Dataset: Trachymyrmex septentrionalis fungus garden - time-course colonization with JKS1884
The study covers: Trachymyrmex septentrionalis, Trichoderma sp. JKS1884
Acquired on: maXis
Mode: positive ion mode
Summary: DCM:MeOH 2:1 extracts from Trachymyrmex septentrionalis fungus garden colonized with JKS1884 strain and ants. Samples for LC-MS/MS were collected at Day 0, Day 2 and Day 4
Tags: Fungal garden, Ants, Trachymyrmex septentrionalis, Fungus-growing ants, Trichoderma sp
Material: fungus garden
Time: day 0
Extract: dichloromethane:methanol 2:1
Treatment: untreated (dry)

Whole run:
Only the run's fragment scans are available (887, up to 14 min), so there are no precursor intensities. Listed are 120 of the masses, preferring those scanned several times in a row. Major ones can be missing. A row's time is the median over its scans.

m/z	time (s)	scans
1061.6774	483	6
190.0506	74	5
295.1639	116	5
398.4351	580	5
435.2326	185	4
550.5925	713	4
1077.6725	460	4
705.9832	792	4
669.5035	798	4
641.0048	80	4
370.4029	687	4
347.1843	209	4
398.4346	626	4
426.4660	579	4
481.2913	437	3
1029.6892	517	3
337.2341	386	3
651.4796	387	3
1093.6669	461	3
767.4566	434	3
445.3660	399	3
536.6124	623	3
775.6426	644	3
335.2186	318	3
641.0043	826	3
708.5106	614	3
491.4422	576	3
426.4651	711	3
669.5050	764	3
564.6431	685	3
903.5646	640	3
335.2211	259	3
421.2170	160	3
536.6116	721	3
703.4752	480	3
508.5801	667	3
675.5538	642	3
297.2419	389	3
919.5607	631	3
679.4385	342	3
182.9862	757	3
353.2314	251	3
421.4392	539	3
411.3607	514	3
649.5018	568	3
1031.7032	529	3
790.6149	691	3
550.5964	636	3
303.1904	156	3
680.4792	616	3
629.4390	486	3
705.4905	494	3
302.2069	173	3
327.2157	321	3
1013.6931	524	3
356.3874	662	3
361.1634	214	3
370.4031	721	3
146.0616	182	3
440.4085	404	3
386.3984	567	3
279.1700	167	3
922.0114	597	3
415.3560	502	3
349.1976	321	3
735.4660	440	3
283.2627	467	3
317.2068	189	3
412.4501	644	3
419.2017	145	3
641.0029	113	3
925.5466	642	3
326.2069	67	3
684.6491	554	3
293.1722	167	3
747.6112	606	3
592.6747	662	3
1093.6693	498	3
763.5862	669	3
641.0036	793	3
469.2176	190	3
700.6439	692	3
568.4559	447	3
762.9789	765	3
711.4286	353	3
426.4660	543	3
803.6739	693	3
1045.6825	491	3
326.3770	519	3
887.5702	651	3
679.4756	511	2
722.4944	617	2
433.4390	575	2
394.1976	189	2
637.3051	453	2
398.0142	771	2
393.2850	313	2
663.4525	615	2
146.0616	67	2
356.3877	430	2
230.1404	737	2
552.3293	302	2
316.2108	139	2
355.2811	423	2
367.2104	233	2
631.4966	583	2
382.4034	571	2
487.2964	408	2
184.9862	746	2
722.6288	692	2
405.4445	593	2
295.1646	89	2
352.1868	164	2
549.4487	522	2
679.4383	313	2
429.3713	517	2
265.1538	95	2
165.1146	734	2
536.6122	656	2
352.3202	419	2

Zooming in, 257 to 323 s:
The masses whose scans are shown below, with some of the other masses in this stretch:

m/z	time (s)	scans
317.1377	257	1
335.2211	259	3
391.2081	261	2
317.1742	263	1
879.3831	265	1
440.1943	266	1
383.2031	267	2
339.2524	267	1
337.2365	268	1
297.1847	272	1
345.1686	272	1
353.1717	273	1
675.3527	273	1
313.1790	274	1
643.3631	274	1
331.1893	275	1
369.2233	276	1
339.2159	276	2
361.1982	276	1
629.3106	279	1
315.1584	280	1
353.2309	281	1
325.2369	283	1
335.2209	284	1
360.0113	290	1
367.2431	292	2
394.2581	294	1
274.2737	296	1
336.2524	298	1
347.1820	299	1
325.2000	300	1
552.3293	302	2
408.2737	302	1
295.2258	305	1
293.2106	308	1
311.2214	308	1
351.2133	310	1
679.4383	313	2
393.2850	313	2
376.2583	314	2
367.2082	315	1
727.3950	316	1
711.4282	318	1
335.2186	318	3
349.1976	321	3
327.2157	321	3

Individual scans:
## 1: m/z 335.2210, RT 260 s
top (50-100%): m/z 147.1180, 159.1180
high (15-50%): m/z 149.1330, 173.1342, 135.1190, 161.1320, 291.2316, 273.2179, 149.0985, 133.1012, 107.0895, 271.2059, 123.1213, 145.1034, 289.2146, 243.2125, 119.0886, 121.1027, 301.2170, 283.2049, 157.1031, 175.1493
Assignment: Likely formula C20H30O4 ([M+H]+, ion C20H31O4+).

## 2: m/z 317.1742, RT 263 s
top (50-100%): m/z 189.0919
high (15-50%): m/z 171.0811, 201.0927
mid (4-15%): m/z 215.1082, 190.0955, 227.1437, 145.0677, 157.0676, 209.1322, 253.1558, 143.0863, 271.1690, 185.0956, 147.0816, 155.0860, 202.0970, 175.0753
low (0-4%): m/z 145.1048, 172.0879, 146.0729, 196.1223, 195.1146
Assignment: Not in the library, but it fragments like 1,4a-dimethyl-9-oxo-7-propan-2-yl-3,4,10,10a-tetrahydro-2H-phenanthrene-1-carboxylic acid (CC(C)c1ccc2c(c1)C(=O)CC1C(C)(C(=O)O)CCCC21C) offset by +1.9793 = +O -CH2. Ion C19H25O4+, neutral C19H24O4. The formula is firmer than the structure.
Assigned peaks:
147.0816 C10H11O+
171.0811 C12H11O+
175.0753 C11H11O2+
189.0919 C12H13O2+
201.0927 C13H13O2+
209.1322 C16H17+
215.1082 C14H15O2+
227.1437 C16H19O+ (C3H6O3 lost)
271.1690 C18H23O2+ (CH2O2 lost)

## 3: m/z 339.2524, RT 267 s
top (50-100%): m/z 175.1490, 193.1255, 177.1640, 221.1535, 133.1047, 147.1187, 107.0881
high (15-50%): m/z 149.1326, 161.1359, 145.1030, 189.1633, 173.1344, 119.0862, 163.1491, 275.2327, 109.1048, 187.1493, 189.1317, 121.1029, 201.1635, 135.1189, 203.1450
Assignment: Likely formula C20H34O4 ([M+H]+, ion C20H35O4+).

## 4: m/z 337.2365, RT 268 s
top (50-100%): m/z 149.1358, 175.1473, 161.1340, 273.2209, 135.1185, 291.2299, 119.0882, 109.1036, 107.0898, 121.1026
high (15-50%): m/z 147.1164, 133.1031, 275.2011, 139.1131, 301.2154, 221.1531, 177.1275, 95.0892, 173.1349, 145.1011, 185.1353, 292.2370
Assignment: The ion is C20H33O4+. This scan alone may not settle the call.

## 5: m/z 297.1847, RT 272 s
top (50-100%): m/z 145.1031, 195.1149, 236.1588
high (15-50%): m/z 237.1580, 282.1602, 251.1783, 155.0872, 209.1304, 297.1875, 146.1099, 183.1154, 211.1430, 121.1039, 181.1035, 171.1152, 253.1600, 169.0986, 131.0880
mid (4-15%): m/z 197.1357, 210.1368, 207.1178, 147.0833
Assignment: Best ion formula, uncertain: C20H25O2+. Possibly formed in the source.

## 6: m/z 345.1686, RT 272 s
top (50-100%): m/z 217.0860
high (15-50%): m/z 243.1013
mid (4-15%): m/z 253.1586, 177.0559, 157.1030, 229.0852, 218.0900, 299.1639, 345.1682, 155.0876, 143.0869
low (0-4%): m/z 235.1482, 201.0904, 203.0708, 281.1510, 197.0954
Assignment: Likely formula C20H24O5 ([M+H]+, ion C20H25O5+). Confidence 0.98. Class: Prenol lipids.
Candidates for C20H24O5 [M+H]+, with the chance of each:
CC(C(=O)O)c1ccc2c(c1)C(=O)CC1C(C)(C(=O)O)CCCC21C (in silico) 19%
CC1(C(=O)O)CCCC2(C)C3=C(CCC12)C(=O)C1=C(CC3)C(=O)OC1 5%
something else 76%
Assigned peaks:
143.0869 C11H11+
157.1030 C12H13+
177.0559 C10H9O3+
217.0860 C13H13O3+
243.1013 C15H15O3+
253.1586 C18H21O+ (C2H4O4 lost)
299.1639 C19H23O3+ (CH2O2 lost)
345.1682 C20H25O5+ precursor

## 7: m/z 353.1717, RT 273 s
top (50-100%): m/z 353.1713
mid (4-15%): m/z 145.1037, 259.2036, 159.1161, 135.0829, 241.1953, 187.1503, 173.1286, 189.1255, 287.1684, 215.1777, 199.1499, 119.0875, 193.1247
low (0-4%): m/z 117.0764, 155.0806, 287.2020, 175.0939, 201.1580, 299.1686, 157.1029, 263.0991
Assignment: Fragments with one fitting formula: 157.1029 C12H13+.

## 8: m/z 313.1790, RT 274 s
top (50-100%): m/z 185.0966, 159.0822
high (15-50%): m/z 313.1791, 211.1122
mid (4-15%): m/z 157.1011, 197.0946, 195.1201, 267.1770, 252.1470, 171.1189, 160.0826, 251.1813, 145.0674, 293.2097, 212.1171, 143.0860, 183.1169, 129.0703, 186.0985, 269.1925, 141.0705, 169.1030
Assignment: The ion is C20H25O3+. Confidence 1.00. Class: Prenol lipids.
Assigned peaks:
129.0703 C10H9+
141.0705 C11H9+
143.0860 C11H11+
157.1011 C12H13+
159.0822 C11H11O+
169.1030 C13H13+
183.1169 C14H15+
185.0966 C13H13O+
211.1122 C15H15O+
251.1813 C19H23+ (CH2O3 lost)
267.1770 C19H23O+ (CH2O2 lost)
269.1925 C19H25O+ (CO2 lost)
313.1791 C20H25O3+ precursor

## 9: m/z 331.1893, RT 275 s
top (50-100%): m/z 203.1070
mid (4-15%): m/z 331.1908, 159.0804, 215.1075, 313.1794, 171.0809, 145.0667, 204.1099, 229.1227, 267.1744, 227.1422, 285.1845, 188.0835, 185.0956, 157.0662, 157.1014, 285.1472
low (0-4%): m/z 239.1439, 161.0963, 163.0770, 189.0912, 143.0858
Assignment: The ion is C20H27O4+. Confidence 1.00.
Assigned peaks:
157.0662 C11H9O+
157.1014 C12H13+
159.0804 C11H11O+
171.0809 C12H11O+
203.1070 C13H15O2+
215.1075 C14H15O2+
229.1227 C15H17O2+
267.1744 C19H23O+ (CH2O2 + H2O lost)
285.1845 C19H25O2+ (CH2O2 lost)
313.1794 C20H25O3+ (H2O lost)
331.1908 C20H27O4+ precursor

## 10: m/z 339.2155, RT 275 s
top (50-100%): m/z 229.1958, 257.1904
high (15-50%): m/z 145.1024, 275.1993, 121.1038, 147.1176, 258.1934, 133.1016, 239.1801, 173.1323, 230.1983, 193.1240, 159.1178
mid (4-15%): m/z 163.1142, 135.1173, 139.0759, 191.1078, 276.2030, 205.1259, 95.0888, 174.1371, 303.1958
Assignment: Likely formula C19H30O5 ([M+H]+, ion C19H31O5+). Confidence 0.99.
Assigned peaks:
133.1016 C10H13+
135.1173 C10H15+
139.0759 C8H11O2+
145.1024 C11H13+
147.1176 C11H15+
159.1178 C12H15+
173.1323 C13H17+
191.1078 C12H15O2+
193.1240 C12H17O2+
229.1958 C17H25+
239.1801 C18H23+
257.1904 C18H25O+
303.1958 C19H27O3+ (2 H2O lost)

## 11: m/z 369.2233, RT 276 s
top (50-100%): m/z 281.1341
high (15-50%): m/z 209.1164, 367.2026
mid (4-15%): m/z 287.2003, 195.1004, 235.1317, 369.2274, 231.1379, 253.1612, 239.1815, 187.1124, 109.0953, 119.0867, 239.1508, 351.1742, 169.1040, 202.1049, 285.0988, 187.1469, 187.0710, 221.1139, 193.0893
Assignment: Fragments with one fitting formula: 119.0867 C9H11+.

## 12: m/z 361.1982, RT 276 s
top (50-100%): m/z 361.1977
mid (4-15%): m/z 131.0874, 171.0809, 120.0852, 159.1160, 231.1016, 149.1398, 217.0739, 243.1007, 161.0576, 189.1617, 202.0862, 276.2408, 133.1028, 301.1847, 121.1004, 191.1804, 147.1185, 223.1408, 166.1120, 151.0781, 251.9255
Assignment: Appears at about the same time as scan 10, and together they fit one molecule, C19H30O5, as [M+H]+ there and [M+Na]+ here. So this ion is probably C19H30NaO5+.

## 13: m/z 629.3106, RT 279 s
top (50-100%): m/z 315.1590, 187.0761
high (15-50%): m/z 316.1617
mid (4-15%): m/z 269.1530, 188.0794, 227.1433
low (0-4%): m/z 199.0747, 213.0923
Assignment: The ion is C38H45O8+. Confidence 0.94. Class: Prenol lipids.
Assigned peaks:
187.0761 C12H11O2+
227.1433 C16H19O+
315.1590 C19H23O4+

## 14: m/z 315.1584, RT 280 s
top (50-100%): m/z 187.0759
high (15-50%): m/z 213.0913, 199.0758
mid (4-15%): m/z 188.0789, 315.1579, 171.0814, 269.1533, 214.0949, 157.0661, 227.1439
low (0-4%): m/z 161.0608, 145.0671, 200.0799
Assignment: The ion is C19H23O4+. Confidence 1.00. Class: Prenol lipids.
Assigned peaks:
157.0661 C11H9O+
171.0814 C12H11O+
187.0759 C12H11O2+
199.0758 C13H11O2+
213.0913 C14H13O2+
227.1439 C16H19O+ (C3H4O3 lost)
269.1533 C18H21O2+ (CH2O2 lost)
315.1579 C19H23O4+ precursor

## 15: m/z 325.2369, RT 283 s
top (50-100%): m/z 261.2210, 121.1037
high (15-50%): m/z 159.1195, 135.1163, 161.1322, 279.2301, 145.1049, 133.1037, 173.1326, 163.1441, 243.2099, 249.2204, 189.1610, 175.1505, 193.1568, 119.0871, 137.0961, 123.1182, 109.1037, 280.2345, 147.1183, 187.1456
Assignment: Fragments with one fitting formula: 163.1441 C7H19N2O2+, 147.1183 C11H15+, 123.1182 C9H15+, 119.0871 C9H11+.

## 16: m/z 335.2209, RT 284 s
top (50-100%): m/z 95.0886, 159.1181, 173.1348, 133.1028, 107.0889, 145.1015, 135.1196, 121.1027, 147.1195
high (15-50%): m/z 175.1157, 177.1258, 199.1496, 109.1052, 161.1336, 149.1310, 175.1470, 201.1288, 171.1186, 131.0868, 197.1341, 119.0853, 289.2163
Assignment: Likely formula C20H30O4 ([M+H]+, ion C20H31O4+). This scan alone may not settle the call. Confidence 0.71.
Assigned peaks:
119.0853 C9H11+
121.1027 C9H13+
131.0868 C10H11+
133.1028 C10H13+
145.1015 C11H13+
159.1181 C12H15+
161.1336 C12H17+
171.1186 C13H15+
199.1496 C15H19+
201.1288 C14H17O+
289.2163 C19H29O2+ (CH2O2 lost)

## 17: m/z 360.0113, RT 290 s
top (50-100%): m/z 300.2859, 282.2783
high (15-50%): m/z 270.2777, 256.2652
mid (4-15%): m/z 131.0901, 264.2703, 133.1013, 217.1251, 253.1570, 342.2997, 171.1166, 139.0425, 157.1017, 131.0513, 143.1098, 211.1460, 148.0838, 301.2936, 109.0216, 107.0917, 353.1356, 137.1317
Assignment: Fragments with one fitting formula: 157.1017 C12H13+, 133.1013 C10H13+.

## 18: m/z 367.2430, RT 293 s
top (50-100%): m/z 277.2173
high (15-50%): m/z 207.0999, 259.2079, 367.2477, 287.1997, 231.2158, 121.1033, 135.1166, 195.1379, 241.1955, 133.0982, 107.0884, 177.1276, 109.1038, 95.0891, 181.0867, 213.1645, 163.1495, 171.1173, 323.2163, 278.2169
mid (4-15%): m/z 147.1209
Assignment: Fragments with one fitting formula: 171.1173 C13H15+, 163.1495 C12H19+.

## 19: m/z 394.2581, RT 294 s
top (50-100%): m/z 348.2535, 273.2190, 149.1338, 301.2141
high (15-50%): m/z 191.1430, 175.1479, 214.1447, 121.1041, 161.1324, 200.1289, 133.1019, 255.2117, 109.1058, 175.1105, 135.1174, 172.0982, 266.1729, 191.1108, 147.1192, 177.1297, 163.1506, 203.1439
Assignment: Likely formula C22H35NO5 ([M+H]+, ion C22H36NO5+). Confidence 0.95.
Assigned peaks:
133.1019 C10H13+
135.1174 C10H15+
149.1338 C11H17+
161.1324 C12H17+
172.0982 C8H14NO3+
175.1479 C13H19+
191.1430 C13H19O+
200.1289 C10H18NO3+
203.1439 C14H19O+
214.1447 C11H20NO3+
255.2117 C19H27+
348.2535 C21H34NO3+ (CH2O2 lost)

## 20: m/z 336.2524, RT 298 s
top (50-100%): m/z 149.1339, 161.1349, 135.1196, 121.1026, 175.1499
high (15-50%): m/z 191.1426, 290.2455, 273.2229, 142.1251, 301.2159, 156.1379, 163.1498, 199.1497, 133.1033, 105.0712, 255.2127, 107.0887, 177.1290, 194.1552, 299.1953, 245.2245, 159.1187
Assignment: Likely formula C20H33NO3 ([M+H]+, ion C20H34NO3+). Confidence 0.74.
Assigned peaks:
105.0712 C8H9+
121.1026 C9H13+
149.1339 C11H17+
159.1187 C12H15+
163.1498 C12H19+
175.1499 C13H19+
177.1290 C12H17O+
194.1552 C12H20NO+
255.2127 C19H27+
273.2229 C19H29O+ (CH5NO2 lost)
301.2159 C20H29O2+ (H2O + NH3 lost)

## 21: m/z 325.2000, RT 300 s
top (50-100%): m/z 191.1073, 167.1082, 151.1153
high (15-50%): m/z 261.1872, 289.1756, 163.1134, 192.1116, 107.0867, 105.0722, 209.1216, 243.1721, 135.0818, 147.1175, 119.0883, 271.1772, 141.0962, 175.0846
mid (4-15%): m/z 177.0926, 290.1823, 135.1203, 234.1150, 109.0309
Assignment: Losses from the precursor: CH2O2 + H2O to 261.1872. Fragments with one fitting formula: 147.1175 C11H15+, 107.0867 C8H11+.

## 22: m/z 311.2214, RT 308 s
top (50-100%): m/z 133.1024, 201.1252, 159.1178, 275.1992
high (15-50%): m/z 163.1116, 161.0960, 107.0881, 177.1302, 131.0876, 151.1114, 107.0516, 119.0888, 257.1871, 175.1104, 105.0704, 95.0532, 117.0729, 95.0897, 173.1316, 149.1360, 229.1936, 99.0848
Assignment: Best ion formula, uncertain: C18H31O4+. Another ion of the same compound would help confirm this. Some main peaks are unassigned, so the spectrum may be mixed.

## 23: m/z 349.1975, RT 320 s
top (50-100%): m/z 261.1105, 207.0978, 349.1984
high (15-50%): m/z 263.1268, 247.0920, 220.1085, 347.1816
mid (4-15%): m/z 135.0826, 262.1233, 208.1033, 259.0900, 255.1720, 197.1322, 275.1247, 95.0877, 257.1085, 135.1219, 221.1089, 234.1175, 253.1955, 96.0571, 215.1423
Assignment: Best ion formula, uncertain: C18H30NaO5+. Another ion of the same compound would help confirm this.

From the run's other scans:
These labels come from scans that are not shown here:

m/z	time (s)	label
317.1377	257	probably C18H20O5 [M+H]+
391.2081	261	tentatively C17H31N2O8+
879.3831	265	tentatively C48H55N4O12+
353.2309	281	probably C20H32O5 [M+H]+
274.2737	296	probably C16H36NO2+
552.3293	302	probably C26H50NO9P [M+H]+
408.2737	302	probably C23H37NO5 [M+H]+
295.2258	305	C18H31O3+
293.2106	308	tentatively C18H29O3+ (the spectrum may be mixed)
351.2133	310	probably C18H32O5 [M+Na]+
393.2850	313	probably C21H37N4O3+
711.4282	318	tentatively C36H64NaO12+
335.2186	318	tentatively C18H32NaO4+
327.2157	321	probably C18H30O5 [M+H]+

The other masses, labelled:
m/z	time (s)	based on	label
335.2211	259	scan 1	probably C20H30O4 [M+H]+
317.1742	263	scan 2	C19H25O4+
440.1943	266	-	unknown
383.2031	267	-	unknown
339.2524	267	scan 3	probably C20H34O4 [M+H]+
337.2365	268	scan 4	probably C20H33O4+
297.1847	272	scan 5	tentatively C20H25O2+
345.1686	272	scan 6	probably C20H24O5 [M+H]+
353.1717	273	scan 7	unknown
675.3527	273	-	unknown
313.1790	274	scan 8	C20H25O3+
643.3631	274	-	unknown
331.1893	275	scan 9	C20H27O4+
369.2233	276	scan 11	unknown
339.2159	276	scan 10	probably C19H30O5 [M+H]+
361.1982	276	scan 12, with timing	probably [M+Na]+ of the molecule that gives 339.2159 (C19H30O5)
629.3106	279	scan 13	C38H45O8+
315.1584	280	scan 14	C19H23O4+
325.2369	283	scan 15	unknown
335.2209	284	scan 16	probably C20H30O4 [M+H]+
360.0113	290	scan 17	unknown
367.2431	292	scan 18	unknown
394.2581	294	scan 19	probably C22H35NO5 [M+H]+
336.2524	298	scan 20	probably C20H33NO3 [M+H]+
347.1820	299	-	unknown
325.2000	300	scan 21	unknown
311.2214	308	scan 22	tentatively C18H31O4+ (the spectrum may be mixed)
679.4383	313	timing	probably [2M+Na]+ of the molecule that gives 351.2133 (C18H32O5)
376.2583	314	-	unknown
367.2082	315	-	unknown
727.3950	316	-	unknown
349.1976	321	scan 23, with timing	probably [M+Na]+ of the molecule that gives 327.2157 (C18H30O5)

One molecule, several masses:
- At 276 s, 2 masses probably come from one molecule, C19H30O5: 339.2159 [M+H]+ and 361.1982 [M+Na]+.
- At 310 s, 2 masses probably come from one molecule, C18H32O5: 351.2133 [M+Na]+ and 679.4383 [2M+Na]+.
- At 321 s, 2 masses probably come from one molecule, C18H30O5: 327.2157 [M+H]+ and 349.1976 [M+Na]+.